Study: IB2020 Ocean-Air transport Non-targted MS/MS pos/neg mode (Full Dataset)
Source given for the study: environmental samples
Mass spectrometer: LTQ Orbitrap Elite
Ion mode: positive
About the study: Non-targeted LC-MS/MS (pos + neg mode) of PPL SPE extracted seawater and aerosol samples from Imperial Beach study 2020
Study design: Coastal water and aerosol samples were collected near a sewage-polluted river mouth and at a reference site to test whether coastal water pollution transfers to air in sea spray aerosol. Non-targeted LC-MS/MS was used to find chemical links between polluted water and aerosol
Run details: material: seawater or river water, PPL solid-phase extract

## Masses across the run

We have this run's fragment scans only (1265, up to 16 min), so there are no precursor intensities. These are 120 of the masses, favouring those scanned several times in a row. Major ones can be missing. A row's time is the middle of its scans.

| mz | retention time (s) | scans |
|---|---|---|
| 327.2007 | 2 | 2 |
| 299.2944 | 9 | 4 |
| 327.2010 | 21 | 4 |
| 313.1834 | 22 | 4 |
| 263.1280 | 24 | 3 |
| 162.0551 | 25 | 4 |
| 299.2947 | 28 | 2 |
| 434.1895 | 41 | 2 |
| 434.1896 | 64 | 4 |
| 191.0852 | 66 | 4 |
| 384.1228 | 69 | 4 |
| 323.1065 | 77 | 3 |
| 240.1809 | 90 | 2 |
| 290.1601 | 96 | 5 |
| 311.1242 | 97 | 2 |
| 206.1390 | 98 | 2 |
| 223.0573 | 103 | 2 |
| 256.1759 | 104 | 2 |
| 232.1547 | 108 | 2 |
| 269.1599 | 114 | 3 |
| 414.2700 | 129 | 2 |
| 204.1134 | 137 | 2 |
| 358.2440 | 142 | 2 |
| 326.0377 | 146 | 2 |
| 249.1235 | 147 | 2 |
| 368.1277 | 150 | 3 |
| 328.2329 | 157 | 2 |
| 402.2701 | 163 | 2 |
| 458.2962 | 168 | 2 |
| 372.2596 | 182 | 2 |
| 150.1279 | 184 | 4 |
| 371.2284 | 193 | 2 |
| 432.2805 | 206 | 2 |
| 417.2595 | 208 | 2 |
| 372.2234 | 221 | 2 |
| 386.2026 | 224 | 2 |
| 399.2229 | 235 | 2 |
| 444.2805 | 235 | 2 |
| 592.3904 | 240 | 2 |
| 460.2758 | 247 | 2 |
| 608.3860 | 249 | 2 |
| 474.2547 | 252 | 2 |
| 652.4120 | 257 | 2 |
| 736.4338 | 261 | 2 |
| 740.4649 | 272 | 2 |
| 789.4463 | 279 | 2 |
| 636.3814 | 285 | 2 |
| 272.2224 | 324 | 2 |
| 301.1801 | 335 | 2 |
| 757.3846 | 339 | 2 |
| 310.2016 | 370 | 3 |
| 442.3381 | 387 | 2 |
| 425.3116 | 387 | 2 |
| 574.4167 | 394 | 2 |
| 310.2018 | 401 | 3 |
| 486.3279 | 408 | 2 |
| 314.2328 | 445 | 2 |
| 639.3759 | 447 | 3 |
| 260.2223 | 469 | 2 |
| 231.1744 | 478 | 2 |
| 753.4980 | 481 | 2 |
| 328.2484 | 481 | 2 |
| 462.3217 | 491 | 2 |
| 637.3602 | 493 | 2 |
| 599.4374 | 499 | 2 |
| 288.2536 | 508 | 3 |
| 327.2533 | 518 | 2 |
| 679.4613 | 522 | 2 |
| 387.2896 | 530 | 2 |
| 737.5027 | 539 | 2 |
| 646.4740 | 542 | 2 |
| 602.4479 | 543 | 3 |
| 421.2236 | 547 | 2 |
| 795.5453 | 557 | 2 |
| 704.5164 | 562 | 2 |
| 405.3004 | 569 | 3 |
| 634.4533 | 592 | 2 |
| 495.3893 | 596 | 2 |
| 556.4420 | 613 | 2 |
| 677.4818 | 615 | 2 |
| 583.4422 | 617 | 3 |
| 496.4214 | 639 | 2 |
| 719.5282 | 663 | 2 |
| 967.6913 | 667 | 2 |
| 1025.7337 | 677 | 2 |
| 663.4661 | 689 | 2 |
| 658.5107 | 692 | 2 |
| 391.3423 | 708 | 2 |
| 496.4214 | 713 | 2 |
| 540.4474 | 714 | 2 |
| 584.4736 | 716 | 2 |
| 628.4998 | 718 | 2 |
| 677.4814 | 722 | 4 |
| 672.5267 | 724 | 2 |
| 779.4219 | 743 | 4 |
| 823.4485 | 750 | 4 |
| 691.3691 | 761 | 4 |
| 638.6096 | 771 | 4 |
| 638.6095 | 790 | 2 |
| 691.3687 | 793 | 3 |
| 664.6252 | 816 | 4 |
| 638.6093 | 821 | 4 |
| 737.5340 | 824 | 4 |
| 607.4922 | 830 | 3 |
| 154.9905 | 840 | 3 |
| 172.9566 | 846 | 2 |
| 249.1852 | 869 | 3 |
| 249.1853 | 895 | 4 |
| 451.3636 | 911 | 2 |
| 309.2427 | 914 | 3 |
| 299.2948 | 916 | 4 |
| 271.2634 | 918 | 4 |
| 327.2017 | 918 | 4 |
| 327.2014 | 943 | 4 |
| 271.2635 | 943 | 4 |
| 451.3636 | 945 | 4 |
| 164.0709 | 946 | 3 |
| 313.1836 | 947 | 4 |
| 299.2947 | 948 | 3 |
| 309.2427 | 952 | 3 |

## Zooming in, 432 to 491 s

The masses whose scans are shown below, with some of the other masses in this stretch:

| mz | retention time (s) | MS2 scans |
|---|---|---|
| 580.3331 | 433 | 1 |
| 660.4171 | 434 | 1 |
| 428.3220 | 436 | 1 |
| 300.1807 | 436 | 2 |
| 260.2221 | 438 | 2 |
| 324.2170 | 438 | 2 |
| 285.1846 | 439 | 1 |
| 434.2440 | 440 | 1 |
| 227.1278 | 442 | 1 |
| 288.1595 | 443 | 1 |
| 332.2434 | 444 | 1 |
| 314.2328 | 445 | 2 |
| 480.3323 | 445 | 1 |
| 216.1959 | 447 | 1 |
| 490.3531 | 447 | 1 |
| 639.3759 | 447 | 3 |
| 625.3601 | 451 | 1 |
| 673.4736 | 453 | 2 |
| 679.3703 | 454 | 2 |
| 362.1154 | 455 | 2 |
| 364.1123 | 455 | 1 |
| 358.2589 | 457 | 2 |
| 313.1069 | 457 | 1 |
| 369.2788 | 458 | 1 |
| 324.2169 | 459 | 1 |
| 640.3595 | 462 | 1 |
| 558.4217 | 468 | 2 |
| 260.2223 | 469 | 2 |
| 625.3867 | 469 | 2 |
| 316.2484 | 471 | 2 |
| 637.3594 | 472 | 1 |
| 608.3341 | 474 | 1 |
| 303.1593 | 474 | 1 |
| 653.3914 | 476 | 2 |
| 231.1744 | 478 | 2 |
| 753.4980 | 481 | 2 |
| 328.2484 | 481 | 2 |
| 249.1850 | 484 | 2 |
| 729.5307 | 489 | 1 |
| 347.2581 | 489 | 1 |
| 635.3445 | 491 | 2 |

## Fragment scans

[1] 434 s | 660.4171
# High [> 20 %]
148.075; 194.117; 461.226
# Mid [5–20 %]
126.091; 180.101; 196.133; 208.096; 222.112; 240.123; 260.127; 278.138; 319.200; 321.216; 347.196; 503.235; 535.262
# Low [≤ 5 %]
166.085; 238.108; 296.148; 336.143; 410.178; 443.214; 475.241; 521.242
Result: Composition C30H62NO14+; not identified further. This scan alone may not settle the call.
Peak formulas, by exact mass:
  m/z 278.138 C15H20NO4+
  m/z 260.127 C15H18NO3+
  m/z 240.123 C12H18NO4+
  m/z 222.112 C12H16NO3+
  m/z 208.096 C11H14NO3+
  m/z 196.133 C11H18NO2+
  m/z 194.117 C11H16NO2+
  m/z 180.101 C10H14NO2+
  m/z 166.085 C9H12NO2+

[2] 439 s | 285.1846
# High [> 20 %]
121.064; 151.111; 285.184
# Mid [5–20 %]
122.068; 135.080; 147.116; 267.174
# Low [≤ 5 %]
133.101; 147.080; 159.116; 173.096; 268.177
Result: [M+H]+, C19H24O2, CC12C=CC(=O)C=C1CCC1C2CCC2(C)C(=O)CCC12, Androsta-1,4-Dien-3,17-Dione [level 2]. Belongs to Lipids and lipid-like molecules / Steroids and steroid derivatives.
Peak formulas, by exact mass:
  m/z 285.184 C19H25O2+ (precursor)
  m/z 267.174 C19H23O+ loss of H2O
  m/z 173.096 C12H13O+
  m/z 159.116 C12H15+
  m/z 151.111 C10H15O+
  m/z 147.116 C11H15+
  m/z 147.080 C10H11O+
  m/z 135.080 C9H11O+
  m/z 133.101 C10H13+
  m/z 121.064 C8H9O+

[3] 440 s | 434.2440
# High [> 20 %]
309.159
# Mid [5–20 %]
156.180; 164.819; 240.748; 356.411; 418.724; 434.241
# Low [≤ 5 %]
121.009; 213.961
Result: Tentative composition C26H32N3O3+.
Peak formulas, by exact mass:
  m/z 434.241 C26H32N3O3+ (precursor)
  m/z 309.159 C19H21N2O2+

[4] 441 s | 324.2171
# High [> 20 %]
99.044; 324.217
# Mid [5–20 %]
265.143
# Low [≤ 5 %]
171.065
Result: Composition C18H30NO4+; not identified further.
Peak formulas, by exact mass:
  m/z 324.217 C18H30NO4+ (precursor)
  m/z 265.143 C15H21O4+ loss of C3H9N
  m/z 99.044 C5H7O2+

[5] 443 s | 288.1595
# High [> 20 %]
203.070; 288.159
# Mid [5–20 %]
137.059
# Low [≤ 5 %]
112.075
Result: Composition C17H22NO3+; not identified further.
Peak formulas, by exact mass:
  m/z 288.159 C17H22NO3+ (precursor)
  m/z 203.070 C12H11O3+ loss of C5H11N
  m/z 137.059 C8H9O2+
  m/z 112.075 C6H10NO+

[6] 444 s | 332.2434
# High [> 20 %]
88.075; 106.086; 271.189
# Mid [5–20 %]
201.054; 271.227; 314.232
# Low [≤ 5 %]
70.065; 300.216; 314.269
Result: Ion C17H34NO5+, likely [M+H]+ of C17H33NO5; structure open.
Peak formulas, by exact mass:
  m/z 314.232 C17H32NO4+ loss of H2O
  m/z 300.216 C16H30NO4+ loss of CH4O
  m/z 271.227 C16H31O3+ loss of CH3NO2
  m/z 271.189 C15H27O4+ loss of C2H7NO
  m/z 106.086 C4H12NO2+
  m/z 88.075 C4H10NO+
  m/z 70.065 C4H8N+
Ranked candidates for C17H33NO5 [M+H]+:
  O=C(O)CCCCCCCCCCCC(=O)OCCNCCO (in silico): 21%
  not listed: 79%

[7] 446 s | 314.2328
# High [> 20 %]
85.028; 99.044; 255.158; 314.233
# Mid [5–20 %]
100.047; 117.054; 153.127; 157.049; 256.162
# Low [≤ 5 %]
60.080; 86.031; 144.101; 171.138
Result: Lipid: CAR 10:1 (C17H31NO4, [M+H]+).
Peak formulas, by exact mass:
  m/z 314.233 C17H32NO4+ (precursor)
  m/z 255.158 C14H23O4+ loss of C3H9N
  m/z 171.138 C10H19O2+
  m/z 157.049 C7H9O4+
  m/z 153.127 C10H17O+
  m/z 117.054 C5H9O3+
  m/z 99.044 C5H7O2+
  m/z 85.028 C4H5O2+

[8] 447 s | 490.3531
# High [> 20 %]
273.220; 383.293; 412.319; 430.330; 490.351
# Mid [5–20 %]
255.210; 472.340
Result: Composition C29H48NO5+; not identified further. Likely class: Steroids and steroid derivatives.
Peak formulas, by exact mass:
  m/z 490.351 C29H48NO5+ (precursor)
  m/z 472.340 C29H46NO4+ loss of H2O
  m/z 430.330 C27H44NO3+ loss of C2H4O2
  m/z 412.319 C27H42NO2+ loss of C2H6O3
  m/z 383.293 C26H39O2+
  m/z 273.220 C19H29O+
  m/z 255.210 C19H27+

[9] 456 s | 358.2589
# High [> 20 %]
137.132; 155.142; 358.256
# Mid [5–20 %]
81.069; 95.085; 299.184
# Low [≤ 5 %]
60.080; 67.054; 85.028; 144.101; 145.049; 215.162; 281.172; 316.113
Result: Composition C19H36NO5+; not identified further.
Peak formulas, by exact mass:
  m/z 358.256 C19H36NO5+ (precursor)
  m/z 299.184 C16H27O5+ loss of C3H9N
  m/z 155.142 C10H19O+
  m/z 145.049 C6H9O4+
  m/z 144.101 C7H14NO2+
  m/z 137.132 C10H17+
  m/z 95.085 C7H11+
  m/z 85.028 C4H5O2+
  m/z 81.069 C6H9+
  m/z 60.080 C3H10N+

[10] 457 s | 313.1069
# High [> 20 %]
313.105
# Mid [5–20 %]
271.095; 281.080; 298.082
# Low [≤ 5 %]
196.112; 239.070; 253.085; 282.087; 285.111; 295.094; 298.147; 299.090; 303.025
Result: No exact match. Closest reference: 2-hydroxy-3,5,7,9-tetramethoxyphenanthrene, COc1cc(OC)c2c(c1)c(OC)cc1cc(O)c(OC)cc12 ([M+H]+ 315.1227), shifted by -2.0157 (-H2). So [M+H]+ of C18H16O5. The scaffold is a hypothesis.
Peak formulas, by exact mass:
  m/z 313.105 C18H17O5+ (precursor)
  m/z 299.090 C17H15O5+ loss of CH2
  m/z 298.082 C17H14O5+•
  m/z 285.111 C17H17O4+ loss of CO
  m/z 282.087 C17H14O4+•
  m/z 281.080 C17H13O4+ loss of CH4O
  m/z 271.095 C16H15O4+ loss of C2H2O
  m/z 253.085 C16H13O3+ loss of C2H4O2

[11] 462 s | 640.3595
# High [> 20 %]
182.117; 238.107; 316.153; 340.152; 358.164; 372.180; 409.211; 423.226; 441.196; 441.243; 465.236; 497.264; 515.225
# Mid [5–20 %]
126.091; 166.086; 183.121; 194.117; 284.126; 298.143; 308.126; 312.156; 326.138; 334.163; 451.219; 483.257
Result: Tentative composition C35H50N3O8+.
Peak formulas, by exact mass:
  m/z 515.225 C26H33N3O8+•
  m/z 497.264 C28H37N2O6+
  m/z 483.257 C23H37N3O8+•
  m/z 465.236 C27H33N2O5+
  m/z 451.219 C26H31N2O5+
  m/z 441.243 C21H35N3O7+•
  m/z 423.226 C25H31N2O4+
  m/z 409.211 C24H29N2O4+
  m/z 372.180 C21H26NO5+
  m/z 358.164 C20H24NO5+
  m/z 340.152 C20H22NO4+
  m/z 334.163 C18H24NO5+
  m/z 326.138 C19H20NO4+
  m/z 316.153 C18H22NO4+
  m/z 308.126 C19H18NO3+
  m/z 298.143 C18H20NO3+
  m/z 284.126 C17H18NO3+
  m/z 238.107 C12H16NO4+
  m/z 194.117 C11H16NO2+
  m/z 182.117 C10H16NO2+
  m/z 166.086 C9H12NO2+
  m/z 126.091 C7H12NO+

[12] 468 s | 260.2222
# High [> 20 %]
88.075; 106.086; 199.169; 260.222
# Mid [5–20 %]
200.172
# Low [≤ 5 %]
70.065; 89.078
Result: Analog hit: Lauryl diethanolamide | CCCCCCCCCCCC(=O)N(CCO)CCO | [M+H]+ | delta -28.0313 | -C2H4. Likely C14H29NO3, observed as [M+H]+. Suggests C2H4 fewer (chain two carbons shorter). The link is tentative.
Peak formulas, by exact mass:
  m/z 260.222 C14H30NO3+ (precursor)
  m/z 199.169 C12H23O2+ loss of C2H7NO
  m/z 106.086 C4H12NO2+
  m/z 88.075 C4H10NO+
  m/z 70.065 C4H8N+

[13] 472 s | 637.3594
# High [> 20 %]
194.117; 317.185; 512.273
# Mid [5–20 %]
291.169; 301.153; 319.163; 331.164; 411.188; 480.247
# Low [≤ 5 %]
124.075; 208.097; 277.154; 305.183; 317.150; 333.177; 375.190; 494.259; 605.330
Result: Ion C35H49N4O7+, likely [M+H]+ of C35H48N4O7; structure open. Likely class: Tetrapyrroles and derivatives.
Peak formulas, by exact mass:
  m/z 512.273 C28H38N3O6+
  m/z 480.247 C27H34N3O5+
  m/z 411.188 C23H27N2O5+
  m/z 331.164 C18H23N2O4+
  m/z 319.163 C17H23N2O4+
  m/z 317.185 C18H25N2O3+
  m/z 301.153 C17H21N2O3+
  m/z 291.169 C16H23N2O3+
  m/z 194.117 C11H16NO2+

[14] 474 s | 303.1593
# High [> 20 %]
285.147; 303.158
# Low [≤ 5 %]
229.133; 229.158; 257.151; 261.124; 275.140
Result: Ion C18H23O4+, likely [M+H]+ of C18H22O4; structure open.
Peak formulas, by exact mass:
  m/z 303.158 C18H23O4+ (precursor)
  m/z 285.147 C18H21O3+ loss of H2O
Ranked candidates for C18H22O4 [M+H]+:
  CC1(C)CCCC2(C)c3cc(O)c(C(=O)O)cc3C(=O)CC12 (in silico): 5%
  Compound3 from S.guyanensis, CC1(C)C(=O)CCC2(C)c3cc(O)c(C(=O)O)cc3CCC12: 5%
  CC1=C2C=C3CCC4C(C)(C)OC(=O)C4(C)C3CC2OC1=O: 4%
  CC1=CC2c3c(cc(C)c(C(=O)O)c3O)OC(C)(C)C2CC1: 3%
  not listed: 83%

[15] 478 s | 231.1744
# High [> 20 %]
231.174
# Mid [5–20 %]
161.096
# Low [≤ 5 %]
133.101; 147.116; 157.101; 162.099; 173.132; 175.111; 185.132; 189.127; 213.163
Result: Composition C16H23O+; not identified further.
Peak formulas, by exact mass:
  m/z 231.174 C16H23O+ (precursor)
  m/z 213.163 C16H21+ loss of H2O
  m/z 189.127 C13H17O+ loss of C3H6
  m/z 185.132 C14H17+ loss of C2H6O
  m/z 175.111 C12H15O+ loss of C4H8
  m/z 161.096 C11H13O+ loss of C5H10
  m/z 147.116 C11H15+ loss of C5H8O
  m/z 133.101 C10H13+ loss of C6H10O

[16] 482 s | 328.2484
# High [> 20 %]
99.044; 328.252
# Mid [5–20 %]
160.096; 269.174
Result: Formula candidates: C18H34NO4+ 0.85. Under C18H34NO4+: fragment formulas: 269.174 C15H25O4+, 160.096 C7H14NO3+, 99.044 C5H7O2+. Precursor loses C3H9N to 269.174.

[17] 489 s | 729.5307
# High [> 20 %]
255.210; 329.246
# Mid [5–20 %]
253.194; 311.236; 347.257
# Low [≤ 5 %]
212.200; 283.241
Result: Tentative composition C44H73O8+. Likely class: Steroids and steroid derivatives.
Peak formulas, by exact mass:
  m/z 347.257 C22H35O3+
  m/z 329.246 C22H33O2+
  m/z 311.236 C22H31O+
  m/z 255.210 C19H27+
  m/z 253.194 C19H25+
Ranked candidates for C22H36O4 [2M+H]+:
  Bis-nor-chenodeoxycholic-acid, CC(C(=O)O)C1CCC2C3C(O)CC4CC(O)CCC4(C)C3CCC12C: 25%
  Dinordeoxycholic acid, CC(C(=O)O)C1CCC2C3CCC4CC(O)CCC4(C)C3CC(O)C12C: 9%
  CC1CC2C(C(O)CC3CC(O)CCC32C)C2CCC(C(C)C(=O)O)C12: 3%
  not listed: 63%

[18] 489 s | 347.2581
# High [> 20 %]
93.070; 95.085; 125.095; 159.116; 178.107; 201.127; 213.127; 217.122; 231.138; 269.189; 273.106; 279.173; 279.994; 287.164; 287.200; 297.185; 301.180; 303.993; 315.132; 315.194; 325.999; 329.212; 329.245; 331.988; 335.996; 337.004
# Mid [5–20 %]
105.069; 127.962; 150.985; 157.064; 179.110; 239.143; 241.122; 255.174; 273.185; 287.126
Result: Tentative composition C22H35O3+.

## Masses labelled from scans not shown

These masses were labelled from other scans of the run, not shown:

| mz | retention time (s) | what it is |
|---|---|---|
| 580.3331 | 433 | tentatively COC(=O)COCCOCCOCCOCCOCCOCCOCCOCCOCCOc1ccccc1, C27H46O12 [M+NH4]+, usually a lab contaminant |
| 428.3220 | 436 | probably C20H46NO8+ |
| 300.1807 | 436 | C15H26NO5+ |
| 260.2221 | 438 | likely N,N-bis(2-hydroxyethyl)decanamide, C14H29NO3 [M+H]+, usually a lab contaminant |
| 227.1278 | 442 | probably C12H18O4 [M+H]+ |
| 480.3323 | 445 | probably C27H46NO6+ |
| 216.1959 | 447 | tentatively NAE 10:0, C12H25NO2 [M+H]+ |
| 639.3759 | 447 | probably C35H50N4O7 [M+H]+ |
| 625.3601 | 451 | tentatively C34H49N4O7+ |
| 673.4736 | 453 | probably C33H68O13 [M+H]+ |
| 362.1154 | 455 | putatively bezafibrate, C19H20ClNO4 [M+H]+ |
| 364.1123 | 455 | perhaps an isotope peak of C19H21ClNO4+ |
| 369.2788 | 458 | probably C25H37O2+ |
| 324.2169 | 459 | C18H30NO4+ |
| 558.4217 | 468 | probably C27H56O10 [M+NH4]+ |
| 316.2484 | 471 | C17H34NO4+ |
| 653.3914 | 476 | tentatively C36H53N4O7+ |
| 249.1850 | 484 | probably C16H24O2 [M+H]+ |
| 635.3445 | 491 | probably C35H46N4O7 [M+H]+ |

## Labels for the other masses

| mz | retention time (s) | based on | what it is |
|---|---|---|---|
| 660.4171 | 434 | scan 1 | probably C30H62NO14+ |
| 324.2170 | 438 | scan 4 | C18H30NO4+ |
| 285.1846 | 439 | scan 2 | putatively Androsta-1,4-Dien-3,17-Dione, C19H24O2 [M+H]+ |
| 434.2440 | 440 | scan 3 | tentatively C26H32N3O3+ |
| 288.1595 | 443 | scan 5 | C17H22NO3+ |
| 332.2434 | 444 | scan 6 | probably C17H33NO5 [M+H]+ |
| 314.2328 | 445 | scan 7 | CAR 10:1, C17H31NO4 [M+H]+ |
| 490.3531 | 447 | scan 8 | C29H48NO5+ |
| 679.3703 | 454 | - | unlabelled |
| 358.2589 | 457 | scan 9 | C19H36NO5+ |
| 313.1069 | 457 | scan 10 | probably C18H16O5 [M+H]+ |
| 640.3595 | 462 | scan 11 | tentatively C35H50N3O8+ |
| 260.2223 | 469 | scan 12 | probably C14H29NO3 [M+H]+ |
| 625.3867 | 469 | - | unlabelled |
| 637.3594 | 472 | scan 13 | probably C35H48N4O7 [M+H]+ |
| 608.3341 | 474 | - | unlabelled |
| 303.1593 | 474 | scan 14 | probably C18H22O4 [M+H]+ |
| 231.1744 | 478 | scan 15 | C16H23O+ |
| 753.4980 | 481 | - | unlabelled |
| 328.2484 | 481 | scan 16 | unlabelled |
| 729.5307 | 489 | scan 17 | tentatively C44H73O8+ |
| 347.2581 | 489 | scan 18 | tentatively C22H35O3+ |